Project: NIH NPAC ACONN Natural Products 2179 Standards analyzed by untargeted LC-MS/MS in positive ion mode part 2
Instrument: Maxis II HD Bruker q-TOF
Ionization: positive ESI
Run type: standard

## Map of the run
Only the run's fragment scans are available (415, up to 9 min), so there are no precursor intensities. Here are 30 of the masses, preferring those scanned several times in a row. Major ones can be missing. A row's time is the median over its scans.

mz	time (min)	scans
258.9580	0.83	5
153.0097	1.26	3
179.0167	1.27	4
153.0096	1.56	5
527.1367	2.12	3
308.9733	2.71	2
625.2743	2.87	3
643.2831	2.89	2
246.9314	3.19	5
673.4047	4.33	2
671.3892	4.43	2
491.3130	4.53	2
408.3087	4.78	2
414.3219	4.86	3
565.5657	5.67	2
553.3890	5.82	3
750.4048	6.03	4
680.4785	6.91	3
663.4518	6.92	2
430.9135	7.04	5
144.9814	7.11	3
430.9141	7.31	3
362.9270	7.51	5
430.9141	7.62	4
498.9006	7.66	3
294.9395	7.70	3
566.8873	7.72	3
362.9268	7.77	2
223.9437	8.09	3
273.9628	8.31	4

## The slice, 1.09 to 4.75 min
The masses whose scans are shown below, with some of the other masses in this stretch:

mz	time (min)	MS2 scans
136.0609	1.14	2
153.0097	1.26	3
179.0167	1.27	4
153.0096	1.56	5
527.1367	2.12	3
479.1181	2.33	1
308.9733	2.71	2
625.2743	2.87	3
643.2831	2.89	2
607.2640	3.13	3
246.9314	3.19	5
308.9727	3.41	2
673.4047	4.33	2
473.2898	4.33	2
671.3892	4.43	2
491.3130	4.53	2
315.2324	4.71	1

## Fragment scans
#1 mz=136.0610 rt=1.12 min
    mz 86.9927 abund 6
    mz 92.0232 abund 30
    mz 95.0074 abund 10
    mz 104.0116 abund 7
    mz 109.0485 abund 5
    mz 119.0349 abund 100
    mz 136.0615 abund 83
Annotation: Composition C5H6N5+; not identified further. Likely class: Imidazopyrimidines.

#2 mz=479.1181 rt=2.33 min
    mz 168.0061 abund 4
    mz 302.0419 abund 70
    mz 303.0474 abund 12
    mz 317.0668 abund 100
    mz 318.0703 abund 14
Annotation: Composition C22H23O12+; not identified further. Likely class: Flavonoids.

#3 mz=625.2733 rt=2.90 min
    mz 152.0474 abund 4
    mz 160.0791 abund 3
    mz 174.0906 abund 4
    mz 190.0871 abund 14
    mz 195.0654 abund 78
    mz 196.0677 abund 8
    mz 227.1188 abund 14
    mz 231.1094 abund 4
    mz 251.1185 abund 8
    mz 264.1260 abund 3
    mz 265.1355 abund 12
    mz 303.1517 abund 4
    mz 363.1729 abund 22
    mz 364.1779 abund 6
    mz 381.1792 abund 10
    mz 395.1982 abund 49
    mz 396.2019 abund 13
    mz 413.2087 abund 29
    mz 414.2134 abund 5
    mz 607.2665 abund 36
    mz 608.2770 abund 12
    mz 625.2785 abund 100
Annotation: Ion C33H41N2O10+, likely [M+H]+ of C33H40N2O10; structure open.
Ranked candidates for C33H40N2O10 [M+H]+:
- 13% COC(=O)C1C2CC3c4[nH]c5cc(OC)ccc5c4C(O)CN3CC2CC(OC(=O)c2cc(OC)c(OC)c(OC)c2)C1OC (in silico)
- 5% COC(=O)C1C2CC3c4[nH]c5cc(OC)ccc5c4CC[N+]3([O-])CC2CC(OC(=O)c2cc(OC)c(OC)c(OC)c2)C1OC
- 3% COC(=O)C1C2CC3c4c(c5ccc(OC)cc5n4O)CCN3CC2CC(OC(=O)c2cc(OC)c(OC)c(OC)c2)C1OC
- 79% something else

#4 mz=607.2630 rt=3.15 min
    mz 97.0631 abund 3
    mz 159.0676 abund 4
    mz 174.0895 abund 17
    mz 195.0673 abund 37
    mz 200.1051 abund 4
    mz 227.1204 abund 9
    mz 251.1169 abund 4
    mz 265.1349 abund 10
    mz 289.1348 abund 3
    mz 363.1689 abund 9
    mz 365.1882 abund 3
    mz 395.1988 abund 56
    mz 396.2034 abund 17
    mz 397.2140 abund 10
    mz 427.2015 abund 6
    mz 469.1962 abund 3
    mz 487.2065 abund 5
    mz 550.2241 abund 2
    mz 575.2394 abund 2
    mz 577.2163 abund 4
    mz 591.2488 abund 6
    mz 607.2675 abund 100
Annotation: Ion C33H39N2O9+, likely [M+H]+ of C33H38N2O9; structure open.
Ranked candidates for C33H38N2O9 [M+H]+:
- 21% COC(=O)C1C2CC3c4[nH]c5cc(OC)ccc5c4CCN3CC2=CC(OC(=O)c2cc(OC)c(OC)c(OC)c2)C1OC
- 79% something else

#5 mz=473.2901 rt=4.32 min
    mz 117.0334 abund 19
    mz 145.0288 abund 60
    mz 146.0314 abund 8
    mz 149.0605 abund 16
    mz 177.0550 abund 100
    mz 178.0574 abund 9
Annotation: Composition C28H41O6+; not identified further.

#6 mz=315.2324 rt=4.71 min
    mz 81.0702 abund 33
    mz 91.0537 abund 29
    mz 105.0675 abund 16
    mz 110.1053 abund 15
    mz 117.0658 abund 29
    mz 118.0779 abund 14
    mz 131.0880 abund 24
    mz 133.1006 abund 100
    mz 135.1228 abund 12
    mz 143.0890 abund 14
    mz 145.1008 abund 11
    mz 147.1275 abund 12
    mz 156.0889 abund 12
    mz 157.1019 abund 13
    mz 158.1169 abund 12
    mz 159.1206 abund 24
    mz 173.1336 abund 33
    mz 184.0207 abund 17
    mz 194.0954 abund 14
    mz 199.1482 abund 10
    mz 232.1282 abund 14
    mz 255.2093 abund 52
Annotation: Composition C21H31O2+; not identified further.

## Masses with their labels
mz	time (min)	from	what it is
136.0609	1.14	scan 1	C5H6N5+
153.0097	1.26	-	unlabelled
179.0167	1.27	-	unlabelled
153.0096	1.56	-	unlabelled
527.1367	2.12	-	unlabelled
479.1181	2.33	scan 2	C22H23O12+
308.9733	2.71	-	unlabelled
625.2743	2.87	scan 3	probably C33H40N2O10 [M+H]+
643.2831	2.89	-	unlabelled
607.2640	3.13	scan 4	probably C33H38N2O9 [M+H]+
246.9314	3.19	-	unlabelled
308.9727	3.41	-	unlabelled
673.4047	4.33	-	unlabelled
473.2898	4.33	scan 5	C28H41O6+
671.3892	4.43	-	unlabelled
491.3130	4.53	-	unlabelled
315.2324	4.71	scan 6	C21H31O2+